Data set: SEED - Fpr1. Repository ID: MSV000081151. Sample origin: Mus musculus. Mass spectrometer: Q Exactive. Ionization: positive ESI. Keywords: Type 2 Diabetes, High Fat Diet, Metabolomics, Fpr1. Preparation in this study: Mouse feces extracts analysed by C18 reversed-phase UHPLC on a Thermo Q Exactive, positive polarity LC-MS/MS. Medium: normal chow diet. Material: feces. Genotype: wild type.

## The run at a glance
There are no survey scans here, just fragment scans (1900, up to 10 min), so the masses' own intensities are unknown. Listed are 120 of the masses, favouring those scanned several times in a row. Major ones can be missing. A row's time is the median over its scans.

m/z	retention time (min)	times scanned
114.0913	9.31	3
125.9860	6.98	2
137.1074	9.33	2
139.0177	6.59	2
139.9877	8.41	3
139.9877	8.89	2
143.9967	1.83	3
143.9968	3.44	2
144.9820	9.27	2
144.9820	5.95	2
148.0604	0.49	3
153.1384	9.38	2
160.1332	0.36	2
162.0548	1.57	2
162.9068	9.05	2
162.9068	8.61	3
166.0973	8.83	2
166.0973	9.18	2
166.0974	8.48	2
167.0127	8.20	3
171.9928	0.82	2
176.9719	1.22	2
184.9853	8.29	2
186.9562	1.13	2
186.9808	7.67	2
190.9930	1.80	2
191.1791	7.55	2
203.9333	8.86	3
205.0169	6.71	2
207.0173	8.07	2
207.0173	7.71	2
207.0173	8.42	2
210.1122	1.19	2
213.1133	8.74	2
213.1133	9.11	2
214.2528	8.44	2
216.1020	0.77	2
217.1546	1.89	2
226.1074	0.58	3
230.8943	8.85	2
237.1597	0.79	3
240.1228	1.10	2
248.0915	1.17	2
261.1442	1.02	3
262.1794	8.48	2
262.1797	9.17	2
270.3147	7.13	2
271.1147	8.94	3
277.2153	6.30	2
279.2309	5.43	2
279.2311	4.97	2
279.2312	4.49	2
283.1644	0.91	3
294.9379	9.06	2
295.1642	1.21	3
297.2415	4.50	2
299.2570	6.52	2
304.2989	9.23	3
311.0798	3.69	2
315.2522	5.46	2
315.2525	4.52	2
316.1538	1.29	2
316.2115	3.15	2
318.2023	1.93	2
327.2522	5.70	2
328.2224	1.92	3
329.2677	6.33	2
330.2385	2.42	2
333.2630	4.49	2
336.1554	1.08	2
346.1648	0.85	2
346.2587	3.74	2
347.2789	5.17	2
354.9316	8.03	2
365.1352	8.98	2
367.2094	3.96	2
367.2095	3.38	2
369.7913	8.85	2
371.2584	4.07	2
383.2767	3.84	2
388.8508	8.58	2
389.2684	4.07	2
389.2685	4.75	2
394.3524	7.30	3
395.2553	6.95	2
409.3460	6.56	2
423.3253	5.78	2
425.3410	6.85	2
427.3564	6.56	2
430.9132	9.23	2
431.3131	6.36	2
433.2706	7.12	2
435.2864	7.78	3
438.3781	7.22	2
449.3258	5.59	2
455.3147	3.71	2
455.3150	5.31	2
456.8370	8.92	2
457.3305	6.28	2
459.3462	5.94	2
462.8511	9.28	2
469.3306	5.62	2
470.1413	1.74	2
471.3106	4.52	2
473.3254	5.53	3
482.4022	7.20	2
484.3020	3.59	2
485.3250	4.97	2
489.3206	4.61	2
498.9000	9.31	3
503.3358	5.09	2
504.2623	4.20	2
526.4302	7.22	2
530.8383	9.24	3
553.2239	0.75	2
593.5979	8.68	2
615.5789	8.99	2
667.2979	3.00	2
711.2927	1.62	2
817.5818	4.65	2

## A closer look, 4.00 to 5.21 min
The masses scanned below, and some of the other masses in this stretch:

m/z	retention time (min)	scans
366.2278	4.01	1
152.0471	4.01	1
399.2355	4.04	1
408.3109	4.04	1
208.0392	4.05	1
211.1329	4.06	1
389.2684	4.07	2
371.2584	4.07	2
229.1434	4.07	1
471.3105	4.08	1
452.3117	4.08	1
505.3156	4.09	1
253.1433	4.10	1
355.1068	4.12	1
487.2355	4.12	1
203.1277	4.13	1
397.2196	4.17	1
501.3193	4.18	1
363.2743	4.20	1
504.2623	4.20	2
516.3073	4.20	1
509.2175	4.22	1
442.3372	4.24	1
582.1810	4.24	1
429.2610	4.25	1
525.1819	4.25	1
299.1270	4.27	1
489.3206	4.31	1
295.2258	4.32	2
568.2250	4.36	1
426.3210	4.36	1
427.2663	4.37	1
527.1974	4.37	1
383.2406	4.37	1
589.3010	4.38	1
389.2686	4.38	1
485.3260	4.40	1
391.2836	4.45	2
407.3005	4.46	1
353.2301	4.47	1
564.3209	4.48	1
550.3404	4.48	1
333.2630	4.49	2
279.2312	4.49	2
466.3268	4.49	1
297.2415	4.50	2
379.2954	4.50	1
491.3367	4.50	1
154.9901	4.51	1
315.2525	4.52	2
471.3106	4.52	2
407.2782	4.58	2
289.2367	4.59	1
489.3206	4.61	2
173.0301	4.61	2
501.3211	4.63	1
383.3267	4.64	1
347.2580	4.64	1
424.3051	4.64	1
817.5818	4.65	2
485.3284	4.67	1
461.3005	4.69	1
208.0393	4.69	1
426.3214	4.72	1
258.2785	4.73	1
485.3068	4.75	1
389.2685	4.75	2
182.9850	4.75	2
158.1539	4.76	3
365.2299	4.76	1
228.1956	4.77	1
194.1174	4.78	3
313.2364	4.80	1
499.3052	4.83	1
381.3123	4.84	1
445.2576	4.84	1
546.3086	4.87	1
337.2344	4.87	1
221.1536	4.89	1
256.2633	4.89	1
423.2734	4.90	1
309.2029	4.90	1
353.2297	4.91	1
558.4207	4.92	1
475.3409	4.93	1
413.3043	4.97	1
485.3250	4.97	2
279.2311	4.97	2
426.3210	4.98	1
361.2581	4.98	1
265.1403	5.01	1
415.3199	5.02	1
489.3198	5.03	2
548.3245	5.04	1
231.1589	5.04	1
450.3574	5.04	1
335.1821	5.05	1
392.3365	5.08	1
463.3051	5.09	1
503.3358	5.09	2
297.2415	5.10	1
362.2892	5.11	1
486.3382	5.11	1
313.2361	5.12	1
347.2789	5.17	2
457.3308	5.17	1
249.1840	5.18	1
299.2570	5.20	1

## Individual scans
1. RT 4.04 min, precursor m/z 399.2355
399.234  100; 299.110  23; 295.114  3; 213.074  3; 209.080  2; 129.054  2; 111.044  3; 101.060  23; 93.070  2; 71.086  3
Tentative composition C19H36NaO7+. Another ion of the same compound would help confirm this. (p = 0.60).
Peak assignments:
- 71.086 C5H11+
- 93.070 C7H9+
- 101.060 C5H9O2+
- 111.044 C6H7O2+
- 129.054 C6H9O3+
- 213.074 C8H14NaO5+
- 299.110 C12H20NaO7+
- 399.234 C19H36NaO7+ precursor

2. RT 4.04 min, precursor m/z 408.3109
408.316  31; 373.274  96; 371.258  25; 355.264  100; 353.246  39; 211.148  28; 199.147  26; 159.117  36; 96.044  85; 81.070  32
Ion formula C24H42NO4+; adduct and structure open. (p = 1.00). Likely class: Steroids and steroid derivatives.
Peak assignments:
- 81.070 C6H9+
- 159.117 C12H15+
- 199.147 C15H19+
- 211.148 C16H19+
- 355.264 C24H35O2+ (2 H2O + NH3 lost)
- 373.274 C24H37O3+ (H2O + NH3 lost)

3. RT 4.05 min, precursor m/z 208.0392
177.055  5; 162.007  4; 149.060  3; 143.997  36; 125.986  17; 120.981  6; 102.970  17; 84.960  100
Probably not a sample metabolite as such: calcium adduct ion, CaC7H10N3O2+. (p = 0.80)

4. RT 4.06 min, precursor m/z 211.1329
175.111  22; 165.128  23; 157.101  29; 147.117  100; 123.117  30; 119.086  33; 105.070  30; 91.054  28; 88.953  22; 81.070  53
Tentatively the lipid FA 12:2;O2 (C12H20O4, [M+H-H2O]+). (p = 0.50).
Peak assignments:
- 81.070 C6H9+
- 91.054 C7H7+
- 105.070 C8H9+
- 119.086 C9H11+ (C3H8O3 lost)
- 123.117 C9H15+ (C3H4O3 lost)
- 147.117 C11H15+ (CH2O2 + H2O lost)
- 157.101 C12H13+ (3 H2O lost)
- 165.128 C11H17O+ (CH2O2 lost)
- 175.111 C12H15O+ (2 H2O lost)

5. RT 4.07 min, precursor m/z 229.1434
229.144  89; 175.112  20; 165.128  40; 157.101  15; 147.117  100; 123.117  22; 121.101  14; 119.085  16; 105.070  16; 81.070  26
Appears at about the same time as scan 4, and together they fit one molecule, C12H20O4, as [M+H-H2O]+ there and [M+H]+ here. [M+H]+ of FA 12:2;O2, C12H20O4; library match, given at the level the spectrum supports. Class: fatty acid.
Peak assignments:
- 81.070 C6H9+
- 105.070 C8H9+
- 119.085 C9H11+
- 121.101 C9H13+
- 123.117 C9H15+
- 147.117 C11H15+
- 157.101 C12H13+
- 165.128 C11H17O+ (CH2O2 + H2O lost)
- 175.112 C12H15O+ (3 H2O lost)
- 229.144 C12H21O4+ precursor

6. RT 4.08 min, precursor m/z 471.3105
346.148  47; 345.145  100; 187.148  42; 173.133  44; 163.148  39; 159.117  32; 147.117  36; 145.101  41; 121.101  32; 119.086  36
Small ions: 173.133 C13H17+, 163.148 C12H19+, 159.117 C12H15+, 147.117 C11H15+, 145.101 C11H13+, 121.101 C9H13+, 119.086 C9H11+. No confident formula. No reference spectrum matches.

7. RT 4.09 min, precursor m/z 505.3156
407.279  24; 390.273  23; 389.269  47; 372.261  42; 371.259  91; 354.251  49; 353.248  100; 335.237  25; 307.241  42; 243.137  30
Likely formula C29H44O7 ([M+H]+, ion C29H45O7+). This scan alone may not settle the call. (p = 0.90).
Peak assignments:
- 243.137 C16H19O2+
- 307.241 C23H31+
- 353.248 C24H33O2+
- 371.259 C24H35O3+
- 389.269 C24H37O4+
- 407.279 C24H39O5+ (C5H6O2 lost)

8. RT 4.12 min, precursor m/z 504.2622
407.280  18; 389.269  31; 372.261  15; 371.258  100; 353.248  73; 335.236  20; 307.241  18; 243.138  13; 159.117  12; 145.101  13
Likely formula C24H38O8S ([M+NH4]+, ion C24H42NO8S+).

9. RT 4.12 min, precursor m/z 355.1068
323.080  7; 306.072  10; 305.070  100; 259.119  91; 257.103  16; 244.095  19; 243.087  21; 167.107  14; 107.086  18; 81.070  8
Likely formula C14H18N4O5S ([M+H]+, ion C14H19N4O5S+). (p = 0.84).
Peak assignments:
- 81.070 C6H9+
- 107.086 C8H11+
- 167.107 C10H15O2+
- 243.087 C12H11N4O2+
- 244.095 C12H12N4O2+•
- 257.103 C13H13N4O2+
- 259.119 C13H15N4O2+ (CH4O3S lost)
- 305.070 C13H13N4O3S+
- 323.080 C13H15N4O4S+ (CH4O lost)

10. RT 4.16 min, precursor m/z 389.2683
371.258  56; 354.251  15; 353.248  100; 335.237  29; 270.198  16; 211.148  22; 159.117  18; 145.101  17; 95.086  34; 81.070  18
Ion formula C24H37O4+; adduct and structure open. (p = 1.00). Likely class: Steroids and steroid derivatives.
Peak assignments:
- 81.070 C6H9+
- 95.086 C7H11+
- 145.101 C11H13+
- 159.117 C12H15+
- 211.148 C16H19+
- 270.198 C19H26O+•
- 335.237 C24H31O+ (3 H2O lost)
- 353.248 C24H33O2+ (2 H2O lost)
- 371.258 C24H35O3+ (H2O lost)

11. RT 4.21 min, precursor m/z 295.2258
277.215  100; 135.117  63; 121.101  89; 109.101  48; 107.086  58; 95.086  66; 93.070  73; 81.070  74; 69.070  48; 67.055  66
Ion formula C18H31O3+; adduct and structure open. (p = 1.00).
Peak assignments:
- 67.055 C5H7+
- 69.070 C5H9+
- 81.070 C6H9+
- 93.070 C7H9+
- 95.086 C7H11+
- 107.086 C8H11+
- 109.101 C8H13+
- 121.101 C9H13+
- 135.117 C10H15+
- 277.215 C18H29O2+ (H2O lost)

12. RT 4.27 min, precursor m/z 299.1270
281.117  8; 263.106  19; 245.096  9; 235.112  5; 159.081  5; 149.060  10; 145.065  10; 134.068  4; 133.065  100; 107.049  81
Level 2: Enterolactone | C18H18O4 | [M+H]+ | c1c(O)cccc1CC1COC(=O)C1Cc1cccc(O)c1. Belongs to Lignans, neolignans and related compounds > Furanoid lignans.
Peak assignments:
- 107.049 C7H7O+ from *Cc1cccc(O)c1
- 133.065 C9H9O+
- 145.065 C10H9O+
- 149.060 C9H9O2+
- 159.081 C11H11O+
- 235.112 C17H15O+ (CH2O2 + H2O lost)
- 245.096 C18H13O+ (3 H2O lost)
- 263.106 C18H15O2+ (2 H2O lost)
- 281.117 C18H17O3+ (H2O lost)

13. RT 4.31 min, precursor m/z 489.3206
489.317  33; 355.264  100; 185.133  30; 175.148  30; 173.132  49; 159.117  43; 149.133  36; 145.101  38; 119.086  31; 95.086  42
Ion formula C29H45O6+; adduct and structure open. (p = 1.00).
Peak assignments:
- 95.086 C7H11+
- 119.086 C9H11+
- 145.101 C11H13+
- 149.133 C11H17+
- 159.117 C12H15+
- 173.132 C13H17+
- 175.148 C13H19+
- 185.133 C14H17+
- 355.264 C24H35O2+
- 489.317 C29H45O6+ precursor

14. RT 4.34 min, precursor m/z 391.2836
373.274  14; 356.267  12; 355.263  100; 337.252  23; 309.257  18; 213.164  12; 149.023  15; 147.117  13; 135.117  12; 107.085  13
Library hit: cholic acid; C24H40O5; [M+H-H2O]+; CC(CCC(=O)O)C1CCC2C3C(O)CC4CC(O)CCC4(C)C3CC(O)C12C. Alternative with the same formula: 6a,12a-Dihydroxylithocholic acid (CC(CCC(=O)O)C1CCC2C3CC(O)C4CC(O)CCC4(C)C3CC(O)C12C). (Steroids and steroid derivatives).
Peak assignments:
- 107.085 C8H11+
- 135.117 C10H15+
- 147.117 C11H15+
- 149.023 C8H5O3+
- 213.164 C16H21+
- 309.257 C23H33+
- 337.252 C24H33O+ (3 H2O lost)
- 355.263 C24H35O2+ (2 H2O lost)
- 373.274 C24H37O3+ (H2O lost)

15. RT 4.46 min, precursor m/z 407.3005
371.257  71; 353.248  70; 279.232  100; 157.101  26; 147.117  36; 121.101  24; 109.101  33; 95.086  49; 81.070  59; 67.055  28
Tentative composition C21H43O7+. (p = 0.65).
Peak assignments:
- 67.055 C5H7+
- 81.070 C6H9+
- 95.086 C7H11+
- 109.101 C8H13+
- 121.101 C9H13+
- 147.117 C11H15+
- 157.101 C12H13+
- 279.232 C18H31O2+

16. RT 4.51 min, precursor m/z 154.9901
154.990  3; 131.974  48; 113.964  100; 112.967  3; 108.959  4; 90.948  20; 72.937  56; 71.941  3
Reads as inorganic or metal-containing ion. (p = 0.80)

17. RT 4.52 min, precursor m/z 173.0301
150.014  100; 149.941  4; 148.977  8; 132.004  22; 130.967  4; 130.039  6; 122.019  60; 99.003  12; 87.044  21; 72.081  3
No confident formula. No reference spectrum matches.

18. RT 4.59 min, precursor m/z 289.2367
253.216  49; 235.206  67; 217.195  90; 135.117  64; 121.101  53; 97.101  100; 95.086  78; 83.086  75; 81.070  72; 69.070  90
Likely formula C16H32O4 ([M+H]+, ion C16H33O4+). (p = 1.00). Likely class: Fatty Acyls.
Ranked candidates for C16H32O4 [M+H]+:
- 10,16-dihydroxyhexadecanoic acid, O=C(O)CCCCCCCCC(O)CCCCCCO, p=0.13
- 9,16-dihydroxy-palmitic acid, O=C(O)CCCCCCCC(O)CCCCCCCO, p=0.05
- 11,16-dihydroxyhexadecanoic acid, O=C(O)CCCCCCCCCC(O)CCCCCO, p=0.03
- other, p=0.79
Peak assignments:
- 69.070 C5H9+
- 81.070 C6H9+
- 83.086 C6H11+
- 95.086 C7H11+
- 97.101 C7H13+
- 121.101 C9H13+
- 135.117 C10H15+
- 217.195 C16H25+
- 235.206 C16H27O+ (3 H2O lost)
- 253.216 C16H29O2+ (2 H2O lost)

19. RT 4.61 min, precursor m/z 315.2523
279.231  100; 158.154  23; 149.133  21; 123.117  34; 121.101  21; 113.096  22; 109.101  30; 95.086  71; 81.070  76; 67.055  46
Likely formula C18H34O4 ([M+H]+, ion C18H35O4+). (p = 0.91). Likely class: Fatty Acyls.
Peak assignments:
- 67.055 C5H7+
- 81.070 C6H9+
- 95.086 C7H11+
- 109.101 C8H13+
- 113.096 C7H13O+
- 121.101 C9H13+
- 123.117 C9H15+
- 149.133 C11H17+
- 279.231 C18H31O2+ (2 H2O lost)

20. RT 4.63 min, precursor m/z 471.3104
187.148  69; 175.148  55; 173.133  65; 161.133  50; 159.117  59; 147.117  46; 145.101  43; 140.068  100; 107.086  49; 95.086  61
Ion formula C29H43O5+; adduct and structure open. (p = 0.91).
Peak assignments:
- 95.086 C7H11+
- 107.086 C8H11+
- 145.101 C11H13+
- 147.117 C11H15+
- 159.117 C12H15+
- 161.133 C12H17+
- 173.133 C13H17+
- 175.148 C13H19+
- 187.148 C14H19+

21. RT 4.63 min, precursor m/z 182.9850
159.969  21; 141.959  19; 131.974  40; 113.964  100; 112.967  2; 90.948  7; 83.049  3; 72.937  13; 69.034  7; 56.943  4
Reads as inorganic or metal-containing ion. (p = 0.80)

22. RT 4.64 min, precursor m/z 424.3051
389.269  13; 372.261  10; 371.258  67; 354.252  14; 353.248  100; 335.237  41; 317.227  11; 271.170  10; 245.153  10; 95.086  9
[M+NH4]+ of C24H38O5; probably 3-Dehydrocholic acid, CC(CCC(=O)O)C1CCC2C3C(O)CC4CC(=O)CCC4(C)C3CC(O)C12C or a near isomer. (p = 0.85). Likely class: Steroids and steroid derivatives.
Ranked candidates for C24H38O5 [M+NH4]+:
- 3-Dehydrocholic acid, CC(CCC(=O)O)C1CCC2C3C(O)CC4CC(=O)CCC4(C)C3CC(O)C12C, p=0.38
- other, p=0.62
Peak assignments:
- 95.086 C7H11+
- 335.237 C24H31O+
- 353.248 C24H33O2+
- 371.258 C24H35O3+ (2 H2O + NH3 lost)
- 389.269 C24H37O4+ (H2O + NH3 lost)

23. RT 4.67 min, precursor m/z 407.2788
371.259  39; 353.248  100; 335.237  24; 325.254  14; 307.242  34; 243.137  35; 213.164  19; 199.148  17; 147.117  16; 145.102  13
Appears at about the same time as scan 22, and together they fit one molecule, C24H38O5, as [M+NH4]+ there and [M+H]+ here. Going by this scan only: C24H38O5, seen as [M+H]+. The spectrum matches 3-alpha-7-beta-12-keto, CC(CCC(=O)O)C1CCC2C3C(O)CC4CC(O)CCC4(C)C3CC(=O)C12C (MSI level 2). Belongs to Lipids and lipid-like molecules > Steroids and steroid derivatives.
Peak assignments:
- 145.102 C11H13+
- 147.117 C11H15+
- 199.148 C15H19+
- 213.164 C16H21+
- 307.242 C23H31+
- 325.254 C23H33O+
- 335.237 C24H31O+
- 353.248 C24H33O2+ (3 H2O lost)
- 371.259 C24H35O3+ (2 H2O lost)

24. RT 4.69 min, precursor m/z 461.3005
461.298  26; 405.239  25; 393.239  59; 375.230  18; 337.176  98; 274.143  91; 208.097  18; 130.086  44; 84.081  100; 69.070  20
Likely formula C26H40N2O5 ([M+H]+, ion C26H41N2O5+). (p = 0.89).
Peak assignments:
- 69.070 C5H9+
- 84.081 C5H10N+
- 130.086 C6H12NO2+
- 208.097 C11H14NO3+
- 274.143 C16H20NO3+
- 337.176 C17H25N2O5+
- 393.239 C21H33N2O5+ (C5H8 lost)
- 405.239 C22H33N2O5+ (C4H8 lost)
- 461.298 C26H41N2O5+ precursor

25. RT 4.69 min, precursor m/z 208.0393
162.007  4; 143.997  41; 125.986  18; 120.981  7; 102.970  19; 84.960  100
Probably not a sample metabolite as such: calcium adduct ion, CaC7H10N3O2+. (p = 0.80)

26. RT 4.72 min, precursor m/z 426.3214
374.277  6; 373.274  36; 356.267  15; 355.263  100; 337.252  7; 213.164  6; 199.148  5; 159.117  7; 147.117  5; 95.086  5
Likely Muricholic acid, CC(CCC(=O)O)C1CCC2C3C(O)C(O)C4CC(O)CCC4(C)C3CCC12C (C24H40O5, [M+NH4]+). (p = 0.72). Likely class: Steroids and steroid derivatives.
Ranked candidates for C24H40O5 [M+NH4]+:
- Muricholic acid, CC(CCC(=O)O)C1CCC2C3C(O)C(O)C4CC(O)CCC4(C)C3CCC12C, p=0.72
- CC(CCC(=O)O)C1CCC2C3C(O)CC4CC(O)CCC4(C)C3C(O)CC12C, p=0.05
- other, p=0.23
Peak assignments:
- 95.086 C7H11+
- 147.117 C11H15+
- 159.117 C12H15+
- 199.148 C15H19+
- 213.164 C16H21+
- 337.252 C24H33O+
- 355.263 C24H35O2+
- 373.274 C24H37O3+ (2 H2O + NH3 lost)

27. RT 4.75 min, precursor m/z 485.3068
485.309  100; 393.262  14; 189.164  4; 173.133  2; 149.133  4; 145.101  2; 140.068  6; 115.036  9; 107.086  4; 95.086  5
Small ions: 173.133 C13H17+, 149.133 C11H17+, 145.101 C11H13+, 107.086 C8H11+, 95.086 C7H11+. No confident formula. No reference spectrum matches.

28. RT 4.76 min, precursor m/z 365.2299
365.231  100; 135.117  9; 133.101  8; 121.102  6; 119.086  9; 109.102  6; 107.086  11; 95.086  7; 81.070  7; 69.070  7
Likely formula C19H34O5 ([M+Na]+, ion C19H34NaO5+). Another ion of the same compound would help confirm this. (p = 0.75).
Peak assignments:
- 69.070 C5H9+
- 81.070 C6H9+
- 95.086 C7H11+
- 107.086 C8H11+
- 109.102 C8H13+
- 119.086 C9H11+
- 121.102 C9H13+
- 133.101 C10H13+
- 135.117 C10H15+
- 365.231 C19H34NaO5+ precursor

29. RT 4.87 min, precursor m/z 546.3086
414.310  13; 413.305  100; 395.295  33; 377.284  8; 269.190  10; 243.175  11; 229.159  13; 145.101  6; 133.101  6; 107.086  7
Tentative composition C27H48NO8S+.

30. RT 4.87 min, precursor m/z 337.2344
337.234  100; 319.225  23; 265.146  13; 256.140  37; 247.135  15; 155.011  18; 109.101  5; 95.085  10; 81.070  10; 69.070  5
Ion formula C18H34NaO4+; adduct and structure open. This scan alone may not settle the call.

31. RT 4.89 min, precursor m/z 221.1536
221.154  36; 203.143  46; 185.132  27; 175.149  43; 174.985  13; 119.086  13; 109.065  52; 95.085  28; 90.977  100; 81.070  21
Ion formula C14H21O2+; adduct and structure open. (p = 1.00).
Peak assignments:
- 81.070 C6H9+
- 95.085 C7H11+
- 109.065 C7H9O+
- 119.086 C9H11+
- 175.149 C13H19+ (CH2O2 lost)
- 185.132 C14H17+ (2 H2O lost)
- 203.143 C14H19O+ (H2O lost)
- 221.154 C14H21O2+ precursor

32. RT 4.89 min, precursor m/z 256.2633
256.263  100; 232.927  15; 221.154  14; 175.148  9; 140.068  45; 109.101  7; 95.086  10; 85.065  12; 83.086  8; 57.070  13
Tentative composition C16H34NO+. This spectrum alone may not be enough to confirm it.

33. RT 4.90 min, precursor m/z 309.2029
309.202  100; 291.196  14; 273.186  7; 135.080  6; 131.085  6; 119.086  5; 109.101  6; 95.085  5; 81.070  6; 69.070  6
Tentative composition C16H30NaO4+. This scan alone may not settle the call. (p = 0.83).
Peak assignments:
- 69.070 C5H9+
- 81.070 C6H9+
- 95.085 C7H11+
- 109.101 C8H13+
- 119.086 C9H11+
- 131.085 C10H11+
- 135.080 C9H11O+
- 309.202 C16H30NaO4+ precursor

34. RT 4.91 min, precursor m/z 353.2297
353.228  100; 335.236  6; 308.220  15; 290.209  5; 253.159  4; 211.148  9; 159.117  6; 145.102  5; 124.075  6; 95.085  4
Tentative composition C18H34NaO5+. This scan alone may not settle the call. (p = 0.71).
Peak assignments:
- 95.085 C7H11+
- 145.102 C11H13+
- 159.117 C12H15+
- 211.148 C16H19+
- 353.228 C18H34NaO5+ precursor

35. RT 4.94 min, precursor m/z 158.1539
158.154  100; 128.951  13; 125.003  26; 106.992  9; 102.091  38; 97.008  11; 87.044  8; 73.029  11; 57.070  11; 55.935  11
Likely formula C9H19NO ([M+H]+, ion C9H20NO+).

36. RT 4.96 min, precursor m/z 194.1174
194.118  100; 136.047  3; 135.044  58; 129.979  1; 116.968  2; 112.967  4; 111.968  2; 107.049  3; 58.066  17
Tentatively (4-carboxyphenyl)methyl-trimethylazanium, C[N+](C)(C)Cc1ccc(C(=O)O)cc1 (C11H16NO2, [M]+). (p = 0.58).
Ranked candidates for C11H16NO2 [M]+:
- (4-carboxyphenyl)methyl-trimethylazanium, C[N+](C)(C)Cc1ccc(C(=O)O)cc1, p=0.58
- (3-carboxyphenyl)methyl-trimethylazanium, C[N+](C)(C)Cc1cccc(C(=O)O)c1, p=0.06
- other, p=0.36
Peak assignments:
- 58.066 C3H8N+
- 107.049 C7H7O+ (C4H9NO lost)
- 135.044 C8H7O2+ (C3H9N lost)
- 194.118 C11H16NO2+ precursor

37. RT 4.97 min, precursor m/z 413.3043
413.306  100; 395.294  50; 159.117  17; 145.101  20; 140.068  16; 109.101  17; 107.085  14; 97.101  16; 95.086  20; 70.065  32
Mass differences fit H2O to 395.294. Small ions: 159.117 C12H15+, 145.101 C11H13+, 109.101 C8H13+, 107.085 C8H11+, 97.101 C7H13+, 95.086 C7H11+, 70.065 C4H8N+. No confident formula. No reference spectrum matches.

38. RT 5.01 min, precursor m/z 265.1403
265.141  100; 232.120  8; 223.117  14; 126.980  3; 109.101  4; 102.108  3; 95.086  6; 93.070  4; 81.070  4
Ion formula C13H22NaO4+; adduct and structure open. Another ion of the same compound would help confirm this.

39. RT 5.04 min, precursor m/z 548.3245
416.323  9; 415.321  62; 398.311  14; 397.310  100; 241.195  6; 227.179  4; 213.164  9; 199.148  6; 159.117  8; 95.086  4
Likely formula C27H46O8S ([M+NH4]+, ion C27H50NO8S+).

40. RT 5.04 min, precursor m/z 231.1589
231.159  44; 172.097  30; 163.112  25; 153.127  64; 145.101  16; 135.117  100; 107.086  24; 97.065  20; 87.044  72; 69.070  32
Likely formula C12H22O4 ([M+H]+, ion C12H23O4+). (p = 0.99).
Ranked candidates for C12H22O4 [M+H]+:
- 11-methoxy-11-oxoundecanoic acid, COC(=O)CCCCCCCCCC(=O)O, p=0.08
- Dodecanedioic acid, O=C(O)CCCCCCCCCCC(=O)O, p=0.07
- other, p=0.85
Peak assignments:
- 69.070 C5H9+
- 87.044 C4H7O2+
- 97.065 C6H9O+
- 107.086 C8H11+
- 135.117 C10H15+
- 145.101 C11H13+
- 153.127 C10H17O+ (C2H6O3 lost)
- 163.112 C11H15O+
- 231.159 C12H23O4+ precursor

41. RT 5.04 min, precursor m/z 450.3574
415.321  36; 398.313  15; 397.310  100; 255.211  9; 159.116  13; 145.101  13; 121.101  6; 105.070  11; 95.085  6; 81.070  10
Likely formula C27H44O4 ([M+NH4]+, ion C27H48NO4+). (p = 0.88). Likely class: Steroids and steroid derivatives.
Ranked candidates for C27H44O4 [M+NH4]+:
- 3beta,7alpha-Dihydroxy-5-cholestenoate, CC(CCCC(C)C1CCC2C3C(O)C=C4CC(O)CCC4(C)C3CCC12C)C(=O)O, p=0.17
- CC(CCCC(C)C1CCC2C3=CCC4CC(O)CCC4(C)C3CC(O)C21C)C(=O)O (in silico), p=0.03
- other, p=0.80
Peak assignments:
- 81.070 C6H9+
- 95.085 C7H11+
- 105.070 C8H9+
- 121.101 C9H13+
- 145.101 C11H13+
- 159.116 C12H15+
- 397.310 C27H41O2+ (2 H2O + NH3 lost)
- 415.321 C27H43O3+ (H2O + NH3 lost)

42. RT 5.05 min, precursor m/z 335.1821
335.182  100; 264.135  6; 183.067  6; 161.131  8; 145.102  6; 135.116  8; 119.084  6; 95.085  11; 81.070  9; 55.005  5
Tentatively Arteether, CCOC1OC2OC3(C)CCC4C(C)CCC(C1C)C24OO3 (C17H28O5, [M+Na]+). (p = 0.56).
Ranked candidates for C17H28O5 [M+Na]+:
- Arteether, CCOC1OC2OC3(C)CCC4C(C)CCC(C1C)C24OO3, p=0.56
- other, p=0.44
Peak assignments:
- 81.070 C6H9+
- 95.085 C7H11+
- 135.116 C10H15+
- 145.102 C11H13+
- 335.182 C17H28NaO5+ precursor

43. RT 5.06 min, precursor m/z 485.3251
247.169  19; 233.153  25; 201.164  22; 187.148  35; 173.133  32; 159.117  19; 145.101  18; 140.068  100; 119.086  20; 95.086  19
Ion formula C30H45O5+; adduct and structure open. (p = 0.92).
Peak assignments:
- 95.086 C7H11+
- 119.086 C9H11+
- 145.101 C11H13+
- 159.117 C12H15+
- 173.133 C13H17+
- 187.148 C14H19+
- 201.164 C15H21+
- 233.153 C15H21O2+
- 247.169 C16H23O2+

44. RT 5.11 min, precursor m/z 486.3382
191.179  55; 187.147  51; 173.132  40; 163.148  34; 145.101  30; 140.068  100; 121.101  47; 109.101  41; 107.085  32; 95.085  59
Small ions: 173.132 C13H17+, 163.148 C12H19+, 145.101 C11H13+, 121.101 C9H13+, 109.101 C8H13+, 107.085 C8H11+, 95.085 C7H11+. Ranked ion formulas (unconfirmed): C24H49NNaO7+, score 0.09. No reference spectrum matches.

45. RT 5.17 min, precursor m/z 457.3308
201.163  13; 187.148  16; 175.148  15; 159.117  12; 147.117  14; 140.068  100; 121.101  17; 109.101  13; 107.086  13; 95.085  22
Likely formula C29H44O4 ([M+H]+, ion C29H45O4+). (p = 0.81).
Peak assignments:
- 95.085 C7H11+
- 107.086 C8H11+
- 109.101 C8H13+
- 121.101 C9H13+
- 147.117 C11H15+
- 159.117 C12H15+
- 175.148 C13H19+
- 187.148 C14H19+
- 201.163 C15H21+

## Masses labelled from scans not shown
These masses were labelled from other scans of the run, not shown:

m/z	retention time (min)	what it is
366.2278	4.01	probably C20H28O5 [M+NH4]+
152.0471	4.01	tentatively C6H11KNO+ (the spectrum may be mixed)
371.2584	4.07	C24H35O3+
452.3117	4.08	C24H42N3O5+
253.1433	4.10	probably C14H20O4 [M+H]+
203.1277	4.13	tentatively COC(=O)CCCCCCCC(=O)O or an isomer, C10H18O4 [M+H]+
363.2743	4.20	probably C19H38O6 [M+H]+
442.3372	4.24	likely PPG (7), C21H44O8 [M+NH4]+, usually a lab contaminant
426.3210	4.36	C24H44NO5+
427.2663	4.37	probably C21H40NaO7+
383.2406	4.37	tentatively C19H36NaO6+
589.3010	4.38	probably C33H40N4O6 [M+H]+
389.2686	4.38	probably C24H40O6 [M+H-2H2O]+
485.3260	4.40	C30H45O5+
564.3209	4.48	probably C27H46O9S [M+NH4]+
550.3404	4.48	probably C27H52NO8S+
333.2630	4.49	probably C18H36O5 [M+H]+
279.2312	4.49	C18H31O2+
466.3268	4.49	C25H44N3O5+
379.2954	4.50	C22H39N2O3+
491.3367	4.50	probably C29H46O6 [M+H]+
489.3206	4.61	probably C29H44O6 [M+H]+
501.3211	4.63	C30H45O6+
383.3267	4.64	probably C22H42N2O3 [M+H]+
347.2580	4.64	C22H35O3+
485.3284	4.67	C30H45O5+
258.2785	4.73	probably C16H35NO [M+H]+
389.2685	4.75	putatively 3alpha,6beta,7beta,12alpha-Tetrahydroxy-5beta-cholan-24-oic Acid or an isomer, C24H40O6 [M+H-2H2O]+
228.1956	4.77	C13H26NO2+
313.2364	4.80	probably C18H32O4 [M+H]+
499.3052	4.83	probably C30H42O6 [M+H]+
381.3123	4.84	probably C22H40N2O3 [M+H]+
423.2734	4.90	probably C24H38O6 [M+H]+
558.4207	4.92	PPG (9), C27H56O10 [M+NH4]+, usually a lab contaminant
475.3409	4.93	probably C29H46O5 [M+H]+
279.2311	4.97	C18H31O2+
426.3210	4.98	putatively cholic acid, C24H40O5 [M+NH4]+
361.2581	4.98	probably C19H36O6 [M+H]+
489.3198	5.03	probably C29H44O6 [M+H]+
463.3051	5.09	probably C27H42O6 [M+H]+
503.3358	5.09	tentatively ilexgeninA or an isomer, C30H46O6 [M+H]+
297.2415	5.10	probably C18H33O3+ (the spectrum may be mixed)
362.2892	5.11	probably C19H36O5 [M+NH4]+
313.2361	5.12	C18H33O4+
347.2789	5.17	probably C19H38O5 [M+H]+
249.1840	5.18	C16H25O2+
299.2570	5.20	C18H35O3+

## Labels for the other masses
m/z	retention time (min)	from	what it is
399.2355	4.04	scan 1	tentatively C19H36NaO7+
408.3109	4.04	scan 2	C24H42NO4+
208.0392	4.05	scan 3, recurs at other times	probably a calcium adduct ion (perhaps background, or a peak's tail)
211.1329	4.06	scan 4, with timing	probably [M+H-H2O]+ of the molecule that gives 229.1434 (putatively FA 12:2;O2)
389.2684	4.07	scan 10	C24H37O4+
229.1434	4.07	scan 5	putatively FA 12:2;O2, C12H20O4 [M+H]+
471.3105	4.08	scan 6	not assigned
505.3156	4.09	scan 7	probably C29H44O7 [M+H]+
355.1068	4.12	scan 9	probably C14H18N4O5S [M+H]+
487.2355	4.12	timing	probably [M+H]+ of the molecule that gives 504.2623 (C24H38O8S)
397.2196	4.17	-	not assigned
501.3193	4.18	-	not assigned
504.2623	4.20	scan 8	probably C24H38O8S [M+NH4]+
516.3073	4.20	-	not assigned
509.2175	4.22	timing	probably [M+Na]+ of the molecule that gives 504.2623 (C24H38O8S)
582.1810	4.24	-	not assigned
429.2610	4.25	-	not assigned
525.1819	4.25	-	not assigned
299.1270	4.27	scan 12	putatively Enterolactone, C18H18O4 [M+H]+
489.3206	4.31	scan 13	C29H45O6+
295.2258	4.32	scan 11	C18H31O3+
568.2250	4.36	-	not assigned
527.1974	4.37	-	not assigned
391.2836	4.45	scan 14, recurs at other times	putatively cholic acid or an isomer, C24H40O5 [M+H-H2O]+ (perhaps background, or a peak's tail)
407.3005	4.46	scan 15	tentatively C21H43O7+
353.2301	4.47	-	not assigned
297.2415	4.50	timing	probably [M+H-2H2O]+ of the molecule that gives 333.2630 (C18H36O5)
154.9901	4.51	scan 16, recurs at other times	probably an inorganic or metal-containing ion (perhaps background, or a peak's tail)
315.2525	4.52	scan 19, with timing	probably [M+H-H2O]+ of the molecule that gives 333.2630 (C18H36O5)
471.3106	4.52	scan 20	C29H43O5+
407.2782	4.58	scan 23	putatively 3-alpha-7-beta-12-keto, C24H38O5 [M+H]+
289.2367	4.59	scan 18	probably C16H32O4 [M+H]+
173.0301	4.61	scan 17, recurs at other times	not assigned (perhaps background, or a peak's tail)
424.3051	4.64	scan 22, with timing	likely 3-Dehydrocholic acid or an isomer, C24H38O5 [M+NH4]+, though it may just be [M+NH4]+ of the molecule that gives 407.2782 (putatively 3-alpha-7-beta-12-keto)
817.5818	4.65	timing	probably [2M+H]+ of the molecule that gives 426.3214 (likely Muricholic acid)
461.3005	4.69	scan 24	probably C26H40N2O5 [M+H]+
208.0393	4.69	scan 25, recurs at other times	probably a calcium adduct ion (perhaps background, or a peak's tail)
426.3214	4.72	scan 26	likely Muricholic acid, C24H40O5 [M+NH4]+
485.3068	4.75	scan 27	not assigned
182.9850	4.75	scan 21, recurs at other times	probably an inorganic or metal-containing ion (perhaps background, or a peak's tail)
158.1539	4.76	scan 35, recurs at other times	probably C9H19NO [M+H]+ (perhaps background, or a peak's tail)
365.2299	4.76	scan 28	probably C19H34O5 [M+Na]+
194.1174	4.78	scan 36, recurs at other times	tentatively (4-carboxyphenyl)methyl-trimethylazanium, C11H16NO2 [M]+, usually a lab contaminant (perhaps background, or a peak's tail)
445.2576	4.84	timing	probably [M+Na]+ of the molecule that gives 423.2734 (C24H38O6)
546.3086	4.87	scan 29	tentatively C27H48NO8S+
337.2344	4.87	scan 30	probably C18H34NaO4+
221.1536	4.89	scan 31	C14H21O2+
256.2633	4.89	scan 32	tentatively C16H34NO+
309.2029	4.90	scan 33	tentatively C16H30NaO4+
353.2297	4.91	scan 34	tentatively C18H34NaO5+
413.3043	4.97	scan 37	not assigned
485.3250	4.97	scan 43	C30H45O5+
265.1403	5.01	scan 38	probably C13H22NaO4+
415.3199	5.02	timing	probably [M+H-H2O]+ of the molecule that gives 450.3574 (C27H44O4)
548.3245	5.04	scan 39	probably C27H46O8S [M+NH4]+
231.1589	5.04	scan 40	probably C12H22O4 [M+H]+
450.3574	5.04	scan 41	probably C27H44O4 [M+NH4]+
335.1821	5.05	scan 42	tentatively Arteether, C17H28O5 [M+Na]+
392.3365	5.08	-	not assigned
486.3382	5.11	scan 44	not assigned
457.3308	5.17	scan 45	probably C29H44O4 [M+H]+

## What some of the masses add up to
- At 4.07 min, 2 masses probably come from one molecule, putatively FA 12:2;O2 (C12H20O4): 229.1434 [M+H]+ and 211.1329 [M+H-H2O]+.
- At 4.20 min, 3 masses probably come from one molecule, C24H38O8S: 504.2623 [M+NH4]+, 487.2355 [M+H]+ and 509.2175 [M+Na]+.
- At 4.49 min, 3 masses probably come from one molecule, C18H36O5: 333.2630 [M+H]+, 315.2525 [M+H-H2O]+ and 297.2415 [M+H-2H2O]+.
- At 4.72 min, 2 masses probably come from one molecule, likely Muricholic acid (C24H40O5): 426.3214 [M+NH4]+ and 817.5818 [2M+H]+.
- At 4.90 min, 2 masses probably come from one molecule, C24H38O6: 423.2734 [M+H]+ and 445.2576 [M+Na]+.
- At 5.04 min, 2 masses probably come from one molecule, C27H44O4: 450.3574 [M+NH4]+ and 415.3199 [M+H-H2O]+.